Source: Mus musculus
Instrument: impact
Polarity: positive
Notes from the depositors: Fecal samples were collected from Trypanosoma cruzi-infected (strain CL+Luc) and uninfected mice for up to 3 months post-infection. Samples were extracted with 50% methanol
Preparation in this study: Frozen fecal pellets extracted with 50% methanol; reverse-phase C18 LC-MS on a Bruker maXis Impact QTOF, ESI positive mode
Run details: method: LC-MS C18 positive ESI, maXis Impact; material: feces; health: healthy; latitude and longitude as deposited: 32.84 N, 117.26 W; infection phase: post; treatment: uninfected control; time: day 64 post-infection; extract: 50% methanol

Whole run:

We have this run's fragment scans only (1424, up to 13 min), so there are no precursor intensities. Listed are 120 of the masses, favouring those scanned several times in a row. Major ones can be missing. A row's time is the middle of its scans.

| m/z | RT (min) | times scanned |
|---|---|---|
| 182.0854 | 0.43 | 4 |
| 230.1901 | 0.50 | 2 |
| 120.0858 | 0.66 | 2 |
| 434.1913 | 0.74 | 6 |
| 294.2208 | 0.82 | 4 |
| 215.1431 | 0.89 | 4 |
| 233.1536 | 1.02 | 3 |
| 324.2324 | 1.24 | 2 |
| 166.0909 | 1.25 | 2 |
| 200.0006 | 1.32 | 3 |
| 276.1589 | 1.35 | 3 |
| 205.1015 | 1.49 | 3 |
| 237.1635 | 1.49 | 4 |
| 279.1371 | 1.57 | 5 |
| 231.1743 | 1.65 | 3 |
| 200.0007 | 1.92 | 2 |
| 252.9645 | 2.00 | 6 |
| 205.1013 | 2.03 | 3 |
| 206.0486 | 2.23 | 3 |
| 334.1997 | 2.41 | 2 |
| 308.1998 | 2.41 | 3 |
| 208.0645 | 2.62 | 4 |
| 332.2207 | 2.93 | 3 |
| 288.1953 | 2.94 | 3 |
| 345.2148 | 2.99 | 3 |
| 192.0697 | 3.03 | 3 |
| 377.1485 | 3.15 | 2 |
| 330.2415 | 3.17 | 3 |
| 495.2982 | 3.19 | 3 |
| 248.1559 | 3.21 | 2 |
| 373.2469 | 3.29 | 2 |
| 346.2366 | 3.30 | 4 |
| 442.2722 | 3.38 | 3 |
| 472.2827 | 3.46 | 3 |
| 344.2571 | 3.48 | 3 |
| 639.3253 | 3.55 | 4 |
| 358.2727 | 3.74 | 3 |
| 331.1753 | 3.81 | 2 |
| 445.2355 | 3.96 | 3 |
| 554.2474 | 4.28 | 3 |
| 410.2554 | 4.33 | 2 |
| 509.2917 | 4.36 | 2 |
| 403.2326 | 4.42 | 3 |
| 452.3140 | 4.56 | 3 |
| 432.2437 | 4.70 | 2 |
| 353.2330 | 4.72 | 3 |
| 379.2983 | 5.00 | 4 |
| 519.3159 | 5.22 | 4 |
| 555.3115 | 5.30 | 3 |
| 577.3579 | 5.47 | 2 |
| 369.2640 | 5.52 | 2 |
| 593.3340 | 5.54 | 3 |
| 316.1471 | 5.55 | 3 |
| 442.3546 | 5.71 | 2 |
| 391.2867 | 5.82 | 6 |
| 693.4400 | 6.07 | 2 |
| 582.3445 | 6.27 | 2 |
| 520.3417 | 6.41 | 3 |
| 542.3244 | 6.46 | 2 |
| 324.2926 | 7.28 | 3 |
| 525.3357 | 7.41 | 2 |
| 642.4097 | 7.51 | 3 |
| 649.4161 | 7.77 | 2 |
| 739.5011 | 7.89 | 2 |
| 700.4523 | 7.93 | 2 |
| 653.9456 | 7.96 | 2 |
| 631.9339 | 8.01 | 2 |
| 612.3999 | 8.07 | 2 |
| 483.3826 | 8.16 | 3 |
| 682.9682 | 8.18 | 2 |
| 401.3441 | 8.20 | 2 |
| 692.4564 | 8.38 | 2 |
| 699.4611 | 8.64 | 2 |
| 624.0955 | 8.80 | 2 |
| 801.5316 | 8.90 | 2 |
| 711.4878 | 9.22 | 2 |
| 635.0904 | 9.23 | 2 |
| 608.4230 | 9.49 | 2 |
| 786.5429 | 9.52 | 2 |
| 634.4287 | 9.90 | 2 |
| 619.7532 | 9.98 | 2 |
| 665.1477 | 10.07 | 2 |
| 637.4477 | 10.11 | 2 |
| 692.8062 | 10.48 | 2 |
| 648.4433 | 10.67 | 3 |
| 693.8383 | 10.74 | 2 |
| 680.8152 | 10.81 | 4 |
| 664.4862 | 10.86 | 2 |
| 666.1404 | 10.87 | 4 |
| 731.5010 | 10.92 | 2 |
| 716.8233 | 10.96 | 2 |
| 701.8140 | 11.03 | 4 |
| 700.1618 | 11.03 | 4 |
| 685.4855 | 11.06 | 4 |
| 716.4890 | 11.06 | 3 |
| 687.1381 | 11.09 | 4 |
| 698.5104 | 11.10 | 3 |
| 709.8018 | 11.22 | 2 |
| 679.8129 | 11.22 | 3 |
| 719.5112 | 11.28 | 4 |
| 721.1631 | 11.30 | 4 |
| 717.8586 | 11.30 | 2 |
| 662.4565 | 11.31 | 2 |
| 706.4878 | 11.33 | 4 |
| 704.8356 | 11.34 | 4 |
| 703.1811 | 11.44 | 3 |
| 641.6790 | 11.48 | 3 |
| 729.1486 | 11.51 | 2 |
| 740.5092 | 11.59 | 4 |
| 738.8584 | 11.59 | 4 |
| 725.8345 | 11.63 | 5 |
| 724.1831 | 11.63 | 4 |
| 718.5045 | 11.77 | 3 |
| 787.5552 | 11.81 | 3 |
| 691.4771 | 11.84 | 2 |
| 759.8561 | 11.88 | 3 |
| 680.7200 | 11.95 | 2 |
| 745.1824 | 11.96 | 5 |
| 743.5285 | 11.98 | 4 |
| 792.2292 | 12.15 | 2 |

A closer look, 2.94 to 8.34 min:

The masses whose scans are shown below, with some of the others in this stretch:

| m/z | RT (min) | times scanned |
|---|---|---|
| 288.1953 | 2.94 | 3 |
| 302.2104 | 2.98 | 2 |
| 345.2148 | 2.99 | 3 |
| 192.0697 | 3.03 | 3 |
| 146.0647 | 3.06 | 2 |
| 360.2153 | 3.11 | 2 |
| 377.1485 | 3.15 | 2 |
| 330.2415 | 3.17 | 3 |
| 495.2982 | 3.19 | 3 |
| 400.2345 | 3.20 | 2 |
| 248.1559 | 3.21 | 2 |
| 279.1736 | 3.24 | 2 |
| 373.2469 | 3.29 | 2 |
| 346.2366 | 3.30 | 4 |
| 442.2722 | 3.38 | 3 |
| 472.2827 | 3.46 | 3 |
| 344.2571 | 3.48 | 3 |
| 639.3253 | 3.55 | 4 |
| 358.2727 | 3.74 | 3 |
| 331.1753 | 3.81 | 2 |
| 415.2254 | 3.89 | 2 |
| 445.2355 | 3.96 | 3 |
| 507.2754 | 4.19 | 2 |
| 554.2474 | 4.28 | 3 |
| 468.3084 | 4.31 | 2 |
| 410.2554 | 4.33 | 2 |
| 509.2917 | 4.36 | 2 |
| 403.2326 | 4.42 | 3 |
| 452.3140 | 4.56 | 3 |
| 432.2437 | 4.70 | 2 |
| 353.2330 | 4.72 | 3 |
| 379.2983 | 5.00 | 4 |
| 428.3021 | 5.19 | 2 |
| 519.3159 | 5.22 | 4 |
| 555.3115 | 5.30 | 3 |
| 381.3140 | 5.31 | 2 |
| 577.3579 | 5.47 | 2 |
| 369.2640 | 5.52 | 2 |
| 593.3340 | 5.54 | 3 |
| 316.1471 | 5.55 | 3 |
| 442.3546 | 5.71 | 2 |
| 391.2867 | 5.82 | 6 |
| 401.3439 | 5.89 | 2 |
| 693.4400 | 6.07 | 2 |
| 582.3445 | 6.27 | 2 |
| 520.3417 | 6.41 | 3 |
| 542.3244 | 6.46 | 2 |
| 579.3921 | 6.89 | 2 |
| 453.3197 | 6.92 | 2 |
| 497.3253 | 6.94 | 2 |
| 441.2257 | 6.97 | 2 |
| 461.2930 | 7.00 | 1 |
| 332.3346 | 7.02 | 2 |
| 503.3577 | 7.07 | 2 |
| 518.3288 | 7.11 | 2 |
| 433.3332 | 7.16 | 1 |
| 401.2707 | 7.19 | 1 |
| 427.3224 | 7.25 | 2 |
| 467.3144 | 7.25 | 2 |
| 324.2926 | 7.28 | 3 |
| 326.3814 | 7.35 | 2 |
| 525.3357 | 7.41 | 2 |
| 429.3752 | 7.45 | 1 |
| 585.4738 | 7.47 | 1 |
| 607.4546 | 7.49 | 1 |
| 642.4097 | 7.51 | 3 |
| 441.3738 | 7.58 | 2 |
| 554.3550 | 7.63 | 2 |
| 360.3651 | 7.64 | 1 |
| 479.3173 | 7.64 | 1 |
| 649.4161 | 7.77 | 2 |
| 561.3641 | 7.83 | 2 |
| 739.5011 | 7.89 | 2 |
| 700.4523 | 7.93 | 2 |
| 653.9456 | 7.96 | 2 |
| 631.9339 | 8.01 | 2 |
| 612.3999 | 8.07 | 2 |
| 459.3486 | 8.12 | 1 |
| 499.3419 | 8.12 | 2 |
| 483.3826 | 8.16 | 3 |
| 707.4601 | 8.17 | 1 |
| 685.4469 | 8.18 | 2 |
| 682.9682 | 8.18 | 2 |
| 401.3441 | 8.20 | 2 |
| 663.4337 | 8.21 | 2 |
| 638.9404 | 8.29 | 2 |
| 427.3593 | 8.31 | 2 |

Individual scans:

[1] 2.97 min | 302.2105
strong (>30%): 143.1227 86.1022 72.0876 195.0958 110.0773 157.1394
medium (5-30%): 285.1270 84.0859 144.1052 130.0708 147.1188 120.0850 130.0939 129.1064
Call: Ion formula probably C14H28N3O4+. This scan alone may not settle the call. Much of the strong signal is not assigned to this ion.

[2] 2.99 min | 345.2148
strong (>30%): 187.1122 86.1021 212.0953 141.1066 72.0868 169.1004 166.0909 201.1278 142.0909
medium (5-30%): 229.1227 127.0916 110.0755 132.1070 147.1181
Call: C15H29N4O5+; most likely C15H28N4O5 as [M+H]+. No structure assigned. Much of the strong signal is not assigned to this ion.

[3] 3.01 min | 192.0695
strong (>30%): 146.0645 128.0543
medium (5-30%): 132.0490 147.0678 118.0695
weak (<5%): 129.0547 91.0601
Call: Tentatively N-acetyl-dl-methionine, CSCCC(NC(C)=O)C(=O)O (C7H13NO3S, [M+H]+). Class: Carboxylic acids and derivatives.
Chance of each structure for C7H13NO3S [M+H]+:
  N-acetyl-dl-methionine, CSCCC(NC(C)=O)C(=O)O: 0.52
  CC(=O)CNC(CCS)C(=O)O: 0.05
  something else: 0.43
Peak assignments:
  146.0645 = C6H12NOS+ (loss of CH2O2)
  132.0490 = C5H10NOS+ (loss of C2H4O2)
  128.0543 = C6H10NS+ (loss of CH2O2 + H2O)
  118.0695 = C5H12NS+ (loss of C2H2O3)

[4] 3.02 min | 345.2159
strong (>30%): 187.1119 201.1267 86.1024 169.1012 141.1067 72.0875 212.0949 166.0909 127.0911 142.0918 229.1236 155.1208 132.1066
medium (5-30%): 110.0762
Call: C15H29N4O5+; most likely C15H28N4O5 as [M+H]+. No structure assigned. Much of the strong signal is not assigned to this ion.

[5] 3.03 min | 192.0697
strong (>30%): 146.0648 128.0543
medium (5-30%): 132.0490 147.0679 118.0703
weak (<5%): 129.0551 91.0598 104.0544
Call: Tentatively N-acetyl-dl-methionine, CSCCC(NC(C)=O)C(=O)O (C7H13NO3S, [M+H]+). Class: Carboxylic acids and derivatives.
Chance of each structure for C7H13NO3S [M+H]+:
  N-acetyl-dl-methionine, CSCCC(NC(C)=O)C(=O)O: 0.52
  CC(=O)CNC(CCS)C(=O)O: 0.05
  something else: 0.43
Peak assignments:
  146.0648 = C6H12NOS+ (loss of CH2O2)
  132.0490 = C5H10NOS+ (loss of C2H4O2)
  128.0543 = C6H10NS+ (loss of CH2O2 + H2O)
  118.0703 = C5H12NS+ (loss of C2H2O3)

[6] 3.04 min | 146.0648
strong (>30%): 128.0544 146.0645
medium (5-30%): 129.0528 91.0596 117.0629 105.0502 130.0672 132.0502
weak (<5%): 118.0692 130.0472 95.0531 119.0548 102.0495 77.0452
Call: C6H12NOS+; most likely C6H11NOS as [M+H]+. No structure assigned. This scan alone may not settle the call.
Peak assignments:
  146.0645 = precursor
  128.0544 = C6H10NS+ (loss of H2O)

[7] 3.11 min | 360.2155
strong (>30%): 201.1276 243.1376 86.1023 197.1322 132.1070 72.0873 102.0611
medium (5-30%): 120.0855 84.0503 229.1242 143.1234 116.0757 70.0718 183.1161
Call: C16H30N3O6+; most likely C16H29N3O6 as [M+H]+. No structure assigned. Much of the strong signal is not assigned to this ion.

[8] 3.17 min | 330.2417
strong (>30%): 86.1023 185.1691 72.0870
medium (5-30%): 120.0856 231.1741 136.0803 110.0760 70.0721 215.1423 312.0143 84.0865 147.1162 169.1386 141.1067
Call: Ion formula probably C16H32N3O4+. Much of the strong signal is not assigned to this ion.

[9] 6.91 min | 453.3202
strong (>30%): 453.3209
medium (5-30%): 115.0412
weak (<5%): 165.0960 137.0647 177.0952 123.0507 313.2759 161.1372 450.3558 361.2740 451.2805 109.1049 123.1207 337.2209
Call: Ion formula C24H46NaO6+; adduct and structure open. This scan alone may not settle the call.

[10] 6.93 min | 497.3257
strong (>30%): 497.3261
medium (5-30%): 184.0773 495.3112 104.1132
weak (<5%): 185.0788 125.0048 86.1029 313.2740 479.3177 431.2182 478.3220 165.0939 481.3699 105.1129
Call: Ion formula probably C29H46NaO5+. This scan alone may not settle the call.

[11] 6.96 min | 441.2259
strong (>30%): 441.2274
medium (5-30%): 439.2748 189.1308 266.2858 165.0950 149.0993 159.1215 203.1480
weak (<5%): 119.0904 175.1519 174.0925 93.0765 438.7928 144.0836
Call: Ion formula C24H34NaO6+; adduct and structure open. This scan alone may not settle the call.

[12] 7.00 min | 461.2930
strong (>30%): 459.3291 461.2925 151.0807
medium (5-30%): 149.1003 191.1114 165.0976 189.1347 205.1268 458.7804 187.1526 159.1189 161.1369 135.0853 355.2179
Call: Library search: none. No formula scored well. By mass alone: 159.1189 C12H15+.

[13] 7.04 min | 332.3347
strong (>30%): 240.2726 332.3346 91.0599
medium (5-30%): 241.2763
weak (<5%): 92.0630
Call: Ion formula C23H42N+; adduct and structure open. This scan alone may not settle the call. Much of the strong signal is not assigned to this ion.

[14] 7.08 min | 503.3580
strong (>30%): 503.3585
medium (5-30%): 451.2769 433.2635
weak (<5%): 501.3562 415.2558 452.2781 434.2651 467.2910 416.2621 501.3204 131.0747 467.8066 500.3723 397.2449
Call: Ion formula probably C25H52NaO8+. Another ion of the same compound would help confirm this.

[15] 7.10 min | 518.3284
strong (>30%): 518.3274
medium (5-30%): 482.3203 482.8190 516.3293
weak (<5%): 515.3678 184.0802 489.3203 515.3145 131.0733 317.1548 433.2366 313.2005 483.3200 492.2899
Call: Ion formula probably C26H49NO7P+. This scan alone may not settle the call.

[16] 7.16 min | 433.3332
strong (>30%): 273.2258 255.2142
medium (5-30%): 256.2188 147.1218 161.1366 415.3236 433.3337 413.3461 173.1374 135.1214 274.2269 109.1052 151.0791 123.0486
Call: Ion formula probably C27H45O4+. This scan alone may not settle the call. Much of the strong signal is not assigned to this ion.

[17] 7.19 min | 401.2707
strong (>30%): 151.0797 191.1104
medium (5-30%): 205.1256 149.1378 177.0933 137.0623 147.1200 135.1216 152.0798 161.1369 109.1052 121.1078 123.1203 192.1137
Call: Ion formula probably C25H37O4+. Much of the strong signal is not assigned to this ion.

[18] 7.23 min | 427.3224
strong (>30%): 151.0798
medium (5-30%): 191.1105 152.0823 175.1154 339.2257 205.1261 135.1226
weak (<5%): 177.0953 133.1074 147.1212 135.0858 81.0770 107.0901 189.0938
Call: Ion formula probably C28H43O3+. Much of the strong signal is not assigned to this ion.

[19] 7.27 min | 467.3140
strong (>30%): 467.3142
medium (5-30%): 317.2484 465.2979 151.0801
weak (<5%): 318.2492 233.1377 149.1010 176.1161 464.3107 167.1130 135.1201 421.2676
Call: Ion formula probably C28H44NaO4+. This scan alone may not settle the call.

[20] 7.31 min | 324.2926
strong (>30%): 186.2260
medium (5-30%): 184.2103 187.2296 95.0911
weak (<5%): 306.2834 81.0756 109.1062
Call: Ion formula C20H38NO2+; adduct and structure open. Much of the strong signal is not assigned to this ion.

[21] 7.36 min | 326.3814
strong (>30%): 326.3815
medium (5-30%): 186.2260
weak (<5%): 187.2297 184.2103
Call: Ion formula probably C22H48N+. This scan alone may not settle the call.

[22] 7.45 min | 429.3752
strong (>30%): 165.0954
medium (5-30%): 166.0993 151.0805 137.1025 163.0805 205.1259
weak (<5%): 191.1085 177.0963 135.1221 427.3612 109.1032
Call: Ion formula C29H49O2+; adduct and structure open. This scan alone may not settle the call. Much of the strong signal is not assigned to this ion.

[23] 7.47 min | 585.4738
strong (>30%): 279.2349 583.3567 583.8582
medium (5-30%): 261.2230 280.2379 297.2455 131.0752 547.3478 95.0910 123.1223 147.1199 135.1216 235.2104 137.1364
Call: Ion formula probably C34H65O7+. This scan alone may not settle the call.

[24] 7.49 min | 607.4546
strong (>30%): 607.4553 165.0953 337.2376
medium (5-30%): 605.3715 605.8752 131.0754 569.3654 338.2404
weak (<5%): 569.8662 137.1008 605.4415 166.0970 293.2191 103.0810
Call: Ion formula probably C34H64NaO7+. This scan alone may not settle the call.

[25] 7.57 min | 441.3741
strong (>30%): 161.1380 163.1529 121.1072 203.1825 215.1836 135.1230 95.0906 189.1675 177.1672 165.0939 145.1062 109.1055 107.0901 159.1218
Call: Ion formula C30H49O2+; adduct and structure open. This scan alone may not settle the call. Much of the strong signal is not assigned to this ion.

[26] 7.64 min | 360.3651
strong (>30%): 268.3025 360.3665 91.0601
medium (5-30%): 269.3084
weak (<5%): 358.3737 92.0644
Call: Likely Cetalkonium, CCCCCCCCCCCCCCCC[N+](C)(C)Cc1ccccc1 or a close isomer (C25H46N, [M]+).
Peak assignments:
  360.3665 = precursor
  268.3025 = C18H38N+ (loss of C7H8)

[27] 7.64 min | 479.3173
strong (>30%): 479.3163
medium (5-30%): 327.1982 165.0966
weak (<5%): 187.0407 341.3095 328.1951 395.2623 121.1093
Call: Ion formula probably C29H44NaO4+. This scan alone may not settle the call.
Chance of each structure for C29H44O4 [M+Na]+:
  Callystatin A, CCC(C=CC1CC=CC(=O)O1)=CC(C)CC=CC(C)=CC(C)C(=O)C(C)C(O)C(C)CC: 0.26
  COc1cc(C)c(OC)c(CC=C(C)CCC=C(C)CCCC(C)C(=O)CC2OC2(C)C)c1: 0.04
  something else: 0.70
Peak assignments:
  479.3163 = precursor
  395.2623 = C26H35O3+
  341.3095 = C21H41O3+
  327.1982 = C21H27O3+
  187.0407 = C11H7O3+

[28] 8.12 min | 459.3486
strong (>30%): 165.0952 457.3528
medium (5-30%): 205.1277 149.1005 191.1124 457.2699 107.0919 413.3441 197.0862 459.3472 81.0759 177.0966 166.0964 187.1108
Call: Ion formula C29H47O4+; adduct and structure open. This scan alone may not settle the call. Much of the strong signal is not assigned to this ion.

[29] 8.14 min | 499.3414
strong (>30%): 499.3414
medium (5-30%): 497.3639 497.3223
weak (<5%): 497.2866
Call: Ion formula probably C29H48NaO5+. This scan alone may not settle the call.

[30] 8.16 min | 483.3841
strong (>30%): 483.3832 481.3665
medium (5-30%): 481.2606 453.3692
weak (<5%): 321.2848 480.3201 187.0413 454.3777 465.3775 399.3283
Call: Ion formula probably C30H52NaO3+. This scan alone may not settle the call.

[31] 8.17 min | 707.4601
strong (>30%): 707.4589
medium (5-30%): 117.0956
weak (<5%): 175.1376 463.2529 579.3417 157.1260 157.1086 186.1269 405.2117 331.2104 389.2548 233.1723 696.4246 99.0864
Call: Ion formula probably C34H68NaO13+. This scan alone may not settle the call.

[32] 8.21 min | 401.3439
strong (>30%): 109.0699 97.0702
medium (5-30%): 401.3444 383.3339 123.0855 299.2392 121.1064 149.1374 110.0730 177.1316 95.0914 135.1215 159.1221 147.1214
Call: C27H45O2+; most likely C27H44O2 as [M+H]+. No structure assigned. Much of the strong signal is not assigned to this ion.

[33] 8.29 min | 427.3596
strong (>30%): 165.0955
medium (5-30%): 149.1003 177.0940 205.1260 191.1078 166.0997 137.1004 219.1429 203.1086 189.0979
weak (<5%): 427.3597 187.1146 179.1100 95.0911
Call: Ion formula C29H47O2+; adduct and structure open. This scan alone may not settle the call. Much of the strong signal is not assigned to this ion.

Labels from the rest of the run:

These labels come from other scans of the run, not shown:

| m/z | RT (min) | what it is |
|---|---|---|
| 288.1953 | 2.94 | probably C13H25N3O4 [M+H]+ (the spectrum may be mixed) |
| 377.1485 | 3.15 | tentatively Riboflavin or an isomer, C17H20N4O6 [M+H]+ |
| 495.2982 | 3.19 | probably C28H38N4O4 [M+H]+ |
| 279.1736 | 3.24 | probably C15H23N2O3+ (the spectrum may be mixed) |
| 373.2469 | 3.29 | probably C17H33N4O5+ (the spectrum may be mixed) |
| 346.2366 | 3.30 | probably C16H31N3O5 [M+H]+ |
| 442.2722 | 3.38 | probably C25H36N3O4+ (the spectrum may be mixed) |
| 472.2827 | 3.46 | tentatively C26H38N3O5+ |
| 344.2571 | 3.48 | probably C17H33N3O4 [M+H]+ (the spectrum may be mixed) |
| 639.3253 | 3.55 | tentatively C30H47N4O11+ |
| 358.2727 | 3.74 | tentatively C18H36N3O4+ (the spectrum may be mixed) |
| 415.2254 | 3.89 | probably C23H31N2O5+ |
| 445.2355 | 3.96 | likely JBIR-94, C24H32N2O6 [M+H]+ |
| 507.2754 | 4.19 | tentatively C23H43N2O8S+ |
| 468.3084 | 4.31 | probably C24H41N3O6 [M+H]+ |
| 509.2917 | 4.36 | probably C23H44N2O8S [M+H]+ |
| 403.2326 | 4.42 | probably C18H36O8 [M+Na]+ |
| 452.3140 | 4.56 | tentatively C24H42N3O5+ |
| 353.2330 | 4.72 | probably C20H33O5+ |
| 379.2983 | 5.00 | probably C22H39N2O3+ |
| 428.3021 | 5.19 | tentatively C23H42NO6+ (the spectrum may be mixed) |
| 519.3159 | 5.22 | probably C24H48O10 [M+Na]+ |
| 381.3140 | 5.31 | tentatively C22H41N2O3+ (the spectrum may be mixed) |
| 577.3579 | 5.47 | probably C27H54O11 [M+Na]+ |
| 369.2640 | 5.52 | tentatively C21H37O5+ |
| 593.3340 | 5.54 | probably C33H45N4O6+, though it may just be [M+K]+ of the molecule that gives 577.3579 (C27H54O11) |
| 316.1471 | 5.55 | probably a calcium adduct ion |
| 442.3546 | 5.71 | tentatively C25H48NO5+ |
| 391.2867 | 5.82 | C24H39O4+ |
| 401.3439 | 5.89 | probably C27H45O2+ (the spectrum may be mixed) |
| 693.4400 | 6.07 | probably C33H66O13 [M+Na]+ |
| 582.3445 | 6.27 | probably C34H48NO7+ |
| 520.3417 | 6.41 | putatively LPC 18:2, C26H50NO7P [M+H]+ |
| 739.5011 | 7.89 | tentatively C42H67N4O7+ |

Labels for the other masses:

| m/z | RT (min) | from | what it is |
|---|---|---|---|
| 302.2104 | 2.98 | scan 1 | tentatively C14H28N3O4+ (the spectrum may be mixed) |
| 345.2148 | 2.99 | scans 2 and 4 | probably C15H28N4O5 [M+H]+ (the spectrum may be mixed) |
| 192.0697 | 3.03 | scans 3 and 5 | tentatively N-acetyl-dl-methionine, C7H13NO3S [M+H]+ |
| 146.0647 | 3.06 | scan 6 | probably C6H11NOS [M+H]+ |
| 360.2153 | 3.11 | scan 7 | probably C16H29N3O6 [M+H]+ (the spectrum may be mixed) |
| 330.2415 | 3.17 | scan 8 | tentatively C16H32N3O4+ (the spectrum may be mixed) |
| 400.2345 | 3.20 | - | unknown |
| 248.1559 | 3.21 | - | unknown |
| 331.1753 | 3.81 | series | probably a PEG-type polymer or detergent, one of a series with steps of C2H4O |
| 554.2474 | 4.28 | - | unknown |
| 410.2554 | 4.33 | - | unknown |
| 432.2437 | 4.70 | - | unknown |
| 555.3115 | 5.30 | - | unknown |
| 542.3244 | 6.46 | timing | probably [M+Na]+ of the molecule that gives 520.3417 (putatively LPC 18:2) |
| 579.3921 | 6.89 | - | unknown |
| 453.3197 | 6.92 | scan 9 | probably C24H46NaO6+ |
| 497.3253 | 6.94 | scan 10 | tentatively C29H46NaO5+ |
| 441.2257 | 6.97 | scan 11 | probably C24H34NaO6+ |
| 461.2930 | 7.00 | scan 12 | unknown |
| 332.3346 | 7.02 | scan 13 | probably C23H42N+ (the spectrum may be mixed) |
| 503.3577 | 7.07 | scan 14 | tentatively C25H52NaO8+ |
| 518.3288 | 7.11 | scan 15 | tentatively C26H49NO7P+ |
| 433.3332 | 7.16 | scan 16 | tentatively C27H45O4+ (the spectrum may be mixed) |
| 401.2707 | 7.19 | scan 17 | tentatively C25H37O4+ (the spectrum may be mixed) |
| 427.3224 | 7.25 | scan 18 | tentatively C28H43O3+ (the spectrum may be mixed) |
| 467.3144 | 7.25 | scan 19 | tentatively C28H44NaO4+ |
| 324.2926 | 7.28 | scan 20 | probably C20H38NO2+ (the spectrum may be mixed) |
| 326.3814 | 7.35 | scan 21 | tentatively C22H48N+ |
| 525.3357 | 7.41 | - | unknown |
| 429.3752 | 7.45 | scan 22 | probably C29H49O2+ (the spectrum may be mixed) |
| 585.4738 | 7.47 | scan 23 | tentatively C34H65O7+ |
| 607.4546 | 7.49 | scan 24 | tentatively C34H64NaO7+ |
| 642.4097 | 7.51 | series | probably a PEG-type polymer or detergent, one of a series with steps of C2H4O |
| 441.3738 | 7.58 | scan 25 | probably C30H49O2+ (the spectrum may be mixed) |
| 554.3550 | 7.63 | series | probably a PEG-type polymer or detergent, one of a series with steps of C2H4O |
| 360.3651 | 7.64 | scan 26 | likely Cetalkonium or an isomer, C25H46N [M]+, usually a lab contaminant |
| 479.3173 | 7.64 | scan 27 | tentatively C29H44NaO4+ |
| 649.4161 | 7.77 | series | probably a PEG-type polymer or detergent, one of a series with steps of C2H4O |
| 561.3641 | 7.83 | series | probably a PEG-type polymer or detergent, one of a series with steps of C2H4O |
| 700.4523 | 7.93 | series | probably a PEG-type polymer or detergent, one of a series with steps of C2H4O |
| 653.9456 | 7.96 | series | probably a PEG-type polymer or detergent, one of a series with steps of C2H4O |
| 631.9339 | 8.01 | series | probably a PEG-type polymer or detergent, one of a series with steps of C2H4O |
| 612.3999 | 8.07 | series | probably a PEG-type polymer or detergent, one of a series with steps of C2H4O |
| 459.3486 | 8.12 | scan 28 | probably C29H47O4+ (the spectrum may be mixed) |
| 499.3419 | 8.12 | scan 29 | tentatively C29H48NaO5+ |
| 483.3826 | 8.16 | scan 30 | tentatively C30H52NaO3+ |
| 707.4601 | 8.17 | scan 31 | tentatively C34H68NaO13+, in a PEG-type series, so probably a contaminant |
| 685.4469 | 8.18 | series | probably a PEG-type polymer or detergent, one of a series with steps of C2H4O |
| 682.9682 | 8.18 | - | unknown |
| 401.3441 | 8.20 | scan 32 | probably C27H44O2 [M+H]+ (the spectrum may be mixed) |
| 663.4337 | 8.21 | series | probably a PEG-type polymer or detergent, one of a series with steps of C2H4O |
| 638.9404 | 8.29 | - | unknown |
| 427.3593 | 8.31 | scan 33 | probably C29H47O2+ (the spectrum may be mixed) |

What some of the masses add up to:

- At 6.41 min, 2 masses probably come from one molecule, putatively LPC 18:2 (C26H50NO7P): 520.3417 [M+H]+ and 542.3244 [M+Na]+.